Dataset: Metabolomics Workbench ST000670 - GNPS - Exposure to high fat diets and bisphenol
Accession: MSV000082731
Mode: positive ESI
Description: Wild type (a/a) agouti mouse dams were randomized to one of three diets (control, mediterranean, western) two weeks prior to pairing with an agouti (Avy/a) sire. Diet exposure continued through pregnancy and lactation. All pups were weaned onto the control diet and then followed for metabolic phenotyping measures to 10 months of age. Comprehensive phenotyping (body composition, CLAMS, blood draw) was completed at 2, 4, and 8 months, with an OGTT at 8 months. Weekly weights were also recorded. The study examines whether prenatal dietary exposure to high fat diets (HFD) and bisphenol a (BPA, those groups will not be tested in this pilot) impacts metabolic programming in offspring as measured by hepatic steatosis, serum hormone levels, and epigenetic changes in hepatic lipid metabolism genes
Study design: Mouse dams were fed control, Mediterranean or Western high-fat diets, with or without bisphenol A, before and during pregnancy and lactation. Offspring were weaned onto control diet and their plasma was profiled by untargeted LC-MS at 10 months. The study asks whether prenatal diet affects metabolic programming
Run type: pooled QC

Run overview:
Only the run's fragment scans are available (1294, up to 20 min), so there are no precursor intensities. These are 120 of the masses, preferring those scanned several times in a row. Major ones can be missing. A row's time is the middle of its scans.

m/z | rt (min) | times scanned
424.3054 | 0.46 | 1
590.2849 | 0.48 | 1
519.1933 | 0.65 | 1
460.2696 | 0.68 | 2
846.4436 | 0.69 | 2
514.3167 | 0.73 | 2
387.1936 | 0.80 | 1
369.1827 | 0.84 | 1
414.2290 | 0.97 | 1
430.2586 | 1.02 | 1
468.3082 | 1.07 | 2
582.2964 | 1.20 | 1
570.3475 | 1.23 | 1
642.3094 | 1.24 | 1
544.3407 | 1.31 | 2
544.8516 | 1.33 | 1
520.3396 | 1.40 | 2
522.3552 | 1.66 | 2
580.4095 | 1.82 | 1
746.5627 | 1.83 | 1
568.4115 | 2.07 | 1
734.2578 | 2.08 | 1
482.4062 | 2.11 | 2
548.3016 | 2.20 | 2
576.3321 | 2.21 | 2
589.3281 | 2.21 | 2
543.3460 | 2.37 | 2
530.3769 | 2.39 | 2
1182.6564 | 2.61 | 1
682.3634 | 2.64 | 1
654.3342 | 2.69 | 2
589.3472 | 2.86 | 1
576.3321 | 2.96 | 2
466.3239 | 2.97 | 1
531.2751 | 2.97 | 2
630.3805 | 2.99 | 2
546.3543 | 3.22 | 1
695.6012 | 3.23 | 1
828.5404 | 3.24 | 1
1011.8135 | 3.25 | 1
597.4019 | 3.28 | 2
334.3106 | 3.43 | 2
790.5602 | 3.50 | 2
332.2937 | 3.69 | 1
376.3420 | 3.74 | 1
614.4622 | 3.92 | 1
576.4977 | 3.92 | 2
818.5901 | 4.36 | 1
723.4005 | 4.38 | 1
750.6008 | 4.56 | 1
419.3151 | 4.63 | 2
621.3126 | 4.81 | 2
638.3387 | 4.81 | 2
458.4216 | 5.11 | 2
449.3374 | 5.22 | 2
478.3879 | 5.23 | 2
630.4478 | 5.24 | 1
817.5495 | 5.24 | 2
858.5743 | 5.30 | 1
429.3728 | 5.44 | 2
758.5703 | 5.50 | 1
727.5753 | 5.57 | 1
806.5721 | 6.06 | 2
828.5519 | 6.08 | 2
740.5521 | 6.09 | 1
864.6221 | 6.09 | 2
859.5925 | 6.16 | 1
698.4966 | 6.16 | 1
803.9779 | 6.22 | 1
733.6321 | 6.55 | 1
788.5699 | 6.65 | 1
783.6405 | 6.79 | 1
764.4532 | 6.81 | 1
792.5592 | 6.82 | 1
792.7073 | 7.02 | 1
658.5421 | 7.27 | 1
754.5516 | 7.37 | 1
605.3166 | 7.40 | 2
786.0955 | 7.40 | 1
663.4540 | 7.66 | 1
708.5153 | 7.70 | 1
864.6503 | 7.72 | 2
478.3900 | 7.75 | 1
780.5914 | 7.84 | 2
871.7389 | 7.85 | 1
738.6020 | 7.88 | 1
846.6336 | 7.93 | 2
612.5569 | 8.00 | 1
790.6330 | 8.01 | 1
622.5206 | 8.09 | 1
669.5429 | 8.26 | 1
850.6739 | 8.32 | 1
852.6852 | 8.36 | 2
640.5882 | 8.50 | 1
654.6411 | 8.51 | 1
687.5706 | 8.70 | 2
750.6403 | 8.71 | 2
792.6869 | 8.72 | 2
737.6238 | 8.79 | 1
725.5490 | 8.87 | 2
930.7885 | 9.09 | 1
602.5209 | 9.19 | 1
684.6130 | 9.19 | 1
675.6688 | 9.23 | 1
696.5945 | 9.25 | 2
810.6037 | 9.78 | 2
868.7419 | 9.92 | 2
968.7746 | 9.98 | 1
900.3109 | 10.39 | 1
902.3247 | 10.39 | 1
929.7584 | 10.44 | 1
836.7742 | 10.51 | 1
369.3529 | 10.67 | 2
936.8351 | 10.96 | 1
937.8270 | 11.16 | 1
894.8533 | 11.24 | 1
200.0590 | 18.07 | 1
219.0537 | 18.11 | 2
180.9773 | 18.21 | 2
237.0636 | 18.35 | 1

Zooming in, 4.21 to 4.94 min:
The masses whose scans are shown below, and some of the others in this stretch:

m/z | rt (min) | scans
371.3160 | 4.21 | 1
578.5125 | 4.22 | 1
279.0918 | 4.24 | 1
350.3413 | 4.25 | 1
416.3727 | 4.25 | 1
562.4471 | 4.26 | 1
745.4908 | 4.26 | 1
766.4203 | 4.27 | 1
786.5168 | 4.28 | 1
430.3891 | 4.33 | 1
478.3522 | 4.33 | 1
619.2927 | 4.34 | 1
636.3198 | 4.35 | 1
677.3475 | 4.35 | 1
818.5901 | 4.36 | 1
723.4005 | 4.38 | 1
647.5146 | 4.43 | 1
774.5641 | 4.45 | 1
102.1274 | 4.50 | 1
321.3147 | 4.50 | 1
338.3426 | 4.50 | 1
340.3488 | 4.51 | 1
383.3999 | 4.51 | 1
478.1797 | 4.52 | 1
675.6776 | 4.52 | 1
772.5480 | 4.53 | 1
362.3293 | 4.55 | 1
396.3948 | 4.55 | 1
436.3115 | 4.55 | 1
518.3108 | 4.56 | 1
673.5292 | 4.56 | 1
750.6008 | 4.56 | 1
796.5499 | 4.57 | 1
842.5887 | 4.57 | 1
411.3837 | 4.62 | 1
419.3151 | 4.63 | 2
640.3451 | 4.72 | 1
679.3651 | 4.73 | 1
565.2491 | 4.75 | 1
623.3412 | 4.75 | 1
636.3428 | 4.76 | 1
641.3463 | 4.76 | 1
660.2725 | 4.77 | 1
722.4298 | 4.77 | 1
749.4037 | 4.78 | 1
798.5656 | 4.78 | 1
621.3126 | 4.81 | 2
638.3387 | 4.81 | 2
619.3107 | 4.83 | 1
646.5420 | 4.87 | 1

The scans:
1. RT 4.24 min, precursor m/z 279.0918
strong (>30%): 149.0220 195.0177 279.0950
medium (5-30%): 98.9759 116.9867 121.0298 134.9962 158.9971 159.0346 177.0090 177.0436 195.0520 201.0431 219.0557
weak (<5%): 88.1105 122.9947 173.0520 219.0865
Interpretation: Reads as calcium adduct ion (CaC10H23O4S+). Confidence 0.68.

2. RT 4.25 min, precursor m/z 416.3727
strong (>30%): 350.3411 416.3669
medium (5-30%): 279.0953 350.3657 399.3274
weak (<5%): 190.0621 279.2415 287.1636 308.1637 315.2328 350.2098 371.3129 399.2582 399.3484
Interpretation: Candidate ion formulas, none certain: C24H50NO4+, score 0.41.

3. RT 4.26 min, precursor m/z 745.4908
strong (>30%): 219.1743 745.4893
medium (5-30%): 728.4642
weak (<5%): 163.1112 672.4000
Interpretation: Tentatively CC(C)(C)c1cc(Cn2c(=O)n(Cc3cc(C(C)(C)C)c(O)c(C(C)(C)C)c3)c(=O)n(Cc3cc(C(C)(C)C)c(O)c(C(C)(C)C)c3)c2=O)ccc1O (C44H61N3O6, [M+NH4]+). Confidence 0.67. Class: Benzene and substituted derivatives.
Possible structures for C44H61N3O6 [M+NH4]+ (probability):
CC(C)(C)c1cc(Cn2c(=O)n(Cc3cc(C(C)(C)C)c(O)c(C(C)(C)C)c3)c(=O)n(Cc3cc(C(C)(C)C)c(O)c(C(C)(C)C)c3)c2=O)ccc1O, p=67%
something else, p=33%
Annotated peaks:
745.4893 C44H65N4O6+ (precursor)
728.4642 C44H62N3O6+ loss of NH3
219.1743 C15H23O+

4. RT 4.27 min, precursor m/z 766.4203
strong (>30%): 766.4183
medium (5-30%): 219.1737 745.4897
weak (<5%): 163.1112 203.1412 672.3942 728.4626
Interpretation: Comes out with scan 3, and together they fit one molecule, C44H61N3O6, as [M+NH4]+ there and [M+K]+ here. So this ion is probably C44H61KN3O6+.

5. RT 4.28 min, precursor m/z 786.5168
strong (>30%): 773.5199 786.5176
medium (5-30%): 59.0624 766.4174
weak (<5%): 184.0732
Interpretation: Ion formula probably C46H68N5O6+. Another ion of the same compound would help confirm this. Some main peaks are unassigned, so the spectrum may be mixed.

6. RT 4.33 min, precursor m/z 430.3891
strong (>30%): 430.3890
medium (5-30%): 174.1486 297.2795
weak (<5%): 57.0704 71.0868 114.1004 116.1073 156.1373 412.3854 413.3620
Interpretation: Ion formula C25H52NO4+; adduct and structure open. Confidence 1.00. Class: Fatty Acyls.
Annotated peaks:
430.3890 C25H52NO4+ (precursor)
297.2795 C19H37O2+ loss of C6H15NO2
174.1486 C9H20NO2+
156.1373 C9H18NO+

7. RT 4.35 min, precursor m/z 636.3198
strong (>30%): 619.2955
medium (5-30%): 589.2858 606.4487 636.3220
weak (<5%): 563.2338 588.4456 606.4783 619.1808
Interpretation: Candidate ion formulas, none certain: C29H50NO14+, score 0.16.

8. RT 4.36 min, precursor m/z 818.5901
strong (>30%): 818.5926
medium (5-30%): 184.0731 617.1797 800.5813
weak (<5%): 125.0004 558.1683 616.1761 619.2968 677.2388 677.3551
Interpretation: Likely formula C44H84NO10P ([M+H]+, ion C44H85NO10P+). Confidence 0.71. Class: Glycerophospholipids. A better scan would help confirm this.
Annotated peaks:
818.5926 C44H85NO10P+ (precursor)
800.5813 C44H83NO9P+ loss of H2O
184.0731 C5H15NO4P+

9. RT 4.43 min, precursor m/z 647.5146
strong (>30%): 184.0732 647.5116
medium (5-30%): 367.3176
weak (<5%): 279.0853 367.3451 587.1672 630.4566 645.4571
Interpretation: Lipid: SM 30:1;O2 (C35H71N2O6P, [M+H]+).
Annotated peaks:
647.5116 C35H72N2O6P+ (precursor)
367.3176 C23H43O3+
184.0732 C5H15NO4P+

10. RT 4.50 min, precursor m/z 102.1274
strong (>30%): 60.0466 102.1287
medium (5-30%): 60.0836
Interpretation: Ion formula probably C6H16N+.

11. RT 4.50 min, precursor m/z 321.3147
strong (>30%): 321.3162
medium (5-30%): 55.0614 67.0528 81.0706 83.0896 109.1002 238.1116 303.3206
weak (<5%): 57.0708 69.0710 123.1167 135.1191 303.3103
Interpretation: Ion formula probably C22H41O+. Another ion of the same compound would help confirm this.

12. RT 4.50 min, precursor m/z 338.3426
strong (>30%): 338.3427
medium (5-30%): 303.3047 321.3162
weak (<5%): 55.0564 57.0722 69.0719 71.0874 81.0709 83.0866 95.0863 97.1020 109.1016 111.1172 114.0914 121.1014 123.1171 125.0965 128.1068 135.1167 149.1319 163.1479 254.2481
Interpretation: Ion formula C22H44NO+; adduct and structure open. Confidence 0.99. Class: Fatty Acyls.
Annotated peaks:
338.3427 C22H44NO+ (precursor)
321.3162 C22H41O+ loss of NH3
303.3047 C22H39+ loss of H2O + NH3
254.2481 C16H32NO+ loss of C6H12
163.1479 C12H19+
149.1319 C11H17+
135.1167 C10H15+
128.1068 C7H14NO+
125.0965 C8H13O+
123.1171 C9H15+
121.1014 C9H13+
114.0914 C6H12NO+
111.1172 C8H15+
109.1016 C8H13+
97.1020 C7H13+
95.0863 C7H11+
83.0866 C6H11+
81.0709 C6H9+

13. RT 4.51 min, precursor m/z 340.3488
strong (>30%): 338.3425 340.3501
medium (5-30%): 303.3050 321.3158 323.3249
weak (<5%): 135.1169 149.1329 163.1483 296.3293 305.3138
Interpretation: Ion formula probably C22H44NO+. The selected precursor is its M+2 isotope peak. Confidence 0.79.

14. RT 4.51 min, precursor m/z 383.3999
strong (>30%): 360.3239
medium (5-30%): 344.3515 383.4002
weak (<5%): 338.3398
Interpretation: Ion formula C24H51N2O+; adduct and structure open. A better scan would help confirm this. Some main peaks are unassigned, so the spectrum may be mixed.

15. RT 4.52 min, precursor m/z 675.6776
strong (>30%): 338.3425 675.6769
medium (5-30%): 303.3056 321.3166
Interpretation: Ion formula C44H87N2O2+; adduct and structure open. Confidence 0.98. Class: Fatty Acyls.
Annotated peaks:
675.6769 C44H87N2O2+ (precursor)
338.3425 C22H44NO+
321.3166 C22H41O+
303.3056 C22H39+

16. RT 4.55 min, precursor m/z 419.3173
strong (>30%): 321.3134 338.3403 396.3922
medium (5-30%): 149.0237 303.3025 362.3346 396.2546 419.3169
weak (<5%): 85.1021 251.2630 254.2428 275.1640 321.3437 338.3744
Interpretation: Ion formula probably C26H43O4+. Some main peaks are unassigned, so the spectrum may be mixed.

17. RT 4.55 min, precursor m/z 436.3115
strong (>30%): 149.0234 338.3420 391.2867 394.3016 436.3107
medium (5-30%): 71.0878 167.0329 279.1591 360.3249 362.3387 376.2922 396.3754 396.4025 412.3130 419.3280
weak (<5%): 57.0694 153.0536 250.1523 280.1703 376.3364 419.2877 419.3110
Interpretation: Mass differences fit C2H2O to 394.3016, CH3NO to 391.2867. Candidate ion formulas, none certain: C22H46NO5S+, score 0.38.

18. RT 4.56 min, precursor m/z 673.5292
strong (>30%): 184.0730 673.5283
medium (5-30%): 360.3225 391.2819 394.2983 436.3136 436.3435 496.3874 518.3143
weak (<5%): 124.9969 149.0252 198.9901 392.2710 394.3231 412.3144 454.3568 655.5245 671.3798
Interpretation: sphingomyelin; SM 32:2;O2; C37H73N2O6P; [M+H]+. Only the total of carbons and double bonds is known.
Annotated peaks:
673.5283 C37H74N2O6P+ (precursor)
184.0730 C5H15NO4P+

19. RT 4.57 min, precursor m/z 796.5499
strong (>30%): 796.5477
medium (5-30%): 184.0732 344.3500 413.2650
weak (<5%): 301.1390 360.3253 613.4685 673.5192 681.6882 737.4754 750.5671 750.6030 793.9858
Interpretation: Ion formula probably C44H79NO9P+. Confidence 0.52.
Annotated peaks:
796.5477 C44H79NO9P+ (precursor)
344.3500 C21H46NO2+
184.0732 C5H15NO4P+

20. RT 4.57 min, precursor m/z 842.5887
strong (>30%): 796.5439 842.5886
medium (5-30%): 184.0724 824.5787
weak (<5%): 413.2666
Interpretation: Tentatively the lipid PC 38:4;O2 (C46H84NO10P, [M+H]+). Confidence 0.61.
Annotated peaks:
842.5886 C46H85NO10P+ (precursor)
824.5787 C46H83NO9P+ loss of H2O
796.5439 C44H79NO9P+ loss of C2H6O
184.0724 C5H15NO4P+

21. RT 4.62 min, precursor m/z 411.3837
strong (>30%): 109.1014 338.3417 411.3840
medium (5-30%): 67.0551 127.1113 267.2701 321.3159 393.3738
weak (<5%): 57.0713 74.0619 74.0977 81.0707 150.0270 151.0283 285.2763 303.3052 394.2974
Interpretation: Ion formula C26H51O3+; adduct and structure open. Confidence 0.96. Class: Fatty Acyls. A better scan would help confirm this.
Annotated peaks:
411.3840 C26H51O3+ (precursor)
393.3738 C26H49O2+ loss of H2O
321.3159 C22H41O+ loss of C4H10O2
267.2701 C18H35O+ loss of C8H16O2
127.1113 C8H15O+
109.1014 C8H13+
67.0551 C5H7+

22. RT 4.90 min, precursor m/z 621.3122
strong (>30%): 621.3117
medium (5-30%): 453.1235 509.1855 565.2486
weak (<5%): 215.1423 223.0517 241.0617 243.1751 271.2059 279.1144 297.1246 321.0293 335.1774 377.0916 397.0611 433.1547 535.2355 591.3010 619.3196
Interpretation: Likely formula C33H50O7P2 ([M+H]+, ion C33H51O7P2+). Confidence 0.93. Class: Benzene and substituted derivatives.
Annotated peaks:
621.3117 C33H51O7P2+ (precursor)
565.2486 C29H43O7P2+ loss of C4H8
509.1855 C25H35O7P2+ loss of C8H16
453.1235 C21H27O7P2+ loss of C12H24
433.1547 C19H31O7P2+ loss of C14H20
397.0611 C17H19O7P2+
377.0916 C15H23O7P2+
271.2059 C19H27O+
223.0517 C11H12O3P+
215.1423 C15H19O+

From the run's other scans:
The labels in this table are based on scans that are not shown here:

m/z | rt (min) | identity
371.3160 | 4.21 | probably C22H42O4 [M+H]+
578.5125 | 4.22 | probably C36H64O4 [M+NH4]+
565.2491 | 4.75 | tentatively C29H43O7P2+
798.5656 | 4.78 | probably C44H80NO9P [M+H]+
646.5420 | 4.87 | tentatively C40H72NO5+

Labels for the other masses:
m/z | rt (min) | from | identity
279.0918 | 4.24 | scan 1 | probably a calcium adduct ion
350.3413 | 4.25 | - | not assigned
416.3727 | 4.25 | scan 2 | not assigned
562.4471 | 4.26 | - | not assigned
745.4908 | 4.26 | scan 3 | tentatively CC(C)(C)c1cc(Cn2c(=O)n(Cc3cc(C(C)(C)C)c(O)c(C(C)(C)C)c3)c(=O)n(Cc3cc(C(C)(C)C)c(O)c(C(C)(C)C)c3)c2=O)ccc1O, C44H61N3O6 [M+NH4]+, usually a lab contaminant
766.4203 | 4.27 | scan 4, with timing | probably [M+K]+ of the molecule that gives 745.4908 (C44H61N3O6), usually a lab contaminant
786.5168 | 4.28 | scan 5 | tentatively C46H68N5O6+ (the spectrum may be mixed)
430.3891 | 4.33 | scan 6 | C25H52NO4+
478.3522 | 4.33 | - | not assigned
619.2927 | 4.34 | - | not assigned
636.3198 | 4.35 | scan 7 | not assigned
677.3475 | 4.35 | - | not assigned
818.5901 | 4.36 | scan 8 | probably C44H84NO10P [M+H]+
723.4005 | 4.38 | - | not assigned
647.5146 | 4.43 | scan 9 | SM 30:1;O2, C35H71N2O6P [M+H]+
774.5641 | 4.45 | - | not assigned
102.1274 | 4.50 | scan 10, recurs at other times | tentatively C6H16N+ (perhaps background, or a peak's tail)
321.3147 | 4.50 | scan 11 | tentatively C22H41O+
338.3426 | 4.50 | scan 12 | C22H44NO+
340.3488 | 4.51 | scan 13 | perhaps an isotope peak of C22H44NO+
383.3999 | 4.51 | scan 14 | probably C24H51N2O+ (the spectrum may be mixed)
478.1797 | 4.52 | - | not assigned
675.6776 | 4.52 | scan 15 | C44H87N2O2+
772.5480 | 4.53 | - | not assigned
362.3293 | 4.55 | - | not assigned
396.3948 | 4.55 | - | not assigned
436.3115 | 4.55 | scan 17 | not assigned
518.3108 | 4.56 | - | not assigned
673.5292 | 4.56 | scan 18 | SM 32:2;O2, C37H73N2O6P [M+H]+
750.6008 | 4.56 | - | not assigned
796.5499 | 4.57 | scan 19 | tentatively C44H79NO9P+
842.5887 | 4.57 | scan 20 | tentatively PC 38:4;O2, C46H84NO10P [M+H]+
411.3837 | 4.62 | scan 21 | probably C26H51O3+
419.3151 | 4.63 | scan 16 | tentatively C26H43O4+ (the spectrum may be mixed)
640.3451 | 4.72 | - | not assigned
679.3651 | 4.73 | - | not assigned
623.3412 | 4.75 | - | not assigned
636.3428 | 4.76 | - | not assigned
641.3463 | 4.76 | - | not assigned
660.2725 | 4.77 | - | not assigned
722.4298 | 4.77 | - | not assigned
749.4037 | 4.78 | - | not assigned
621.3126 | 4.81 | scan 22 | probably C33H50O7P2 [M+H]+
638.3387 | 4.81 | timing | probably [M+NH4]+ of the molecule that gives 621.3126 (C33H50O7P2)
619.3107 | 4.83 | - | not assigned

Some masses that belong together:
- At 4.26 min, 2 masses probably come from one molecule, tentatively CC(C)(C)c1cc(Cn2c(=O)n(Cc3cc(C(C)(C)C)c(O)c(C(C)(C)C)c3)c(=O)n(Cc3cc(C(C)(C)C)c(O)c(C(C)(C)C)c3)c2=O)ccc1O (C44H61N3O6), usually a lab contaminant: 745.4908 [M+NH4]+ and 766.4203 [M+K]+.
- At 4.81 min, 2 masses probably come from one molecule, C33H50O7P2: 621.3126 [M+H]+ and 638.3387 [M+NH4]+.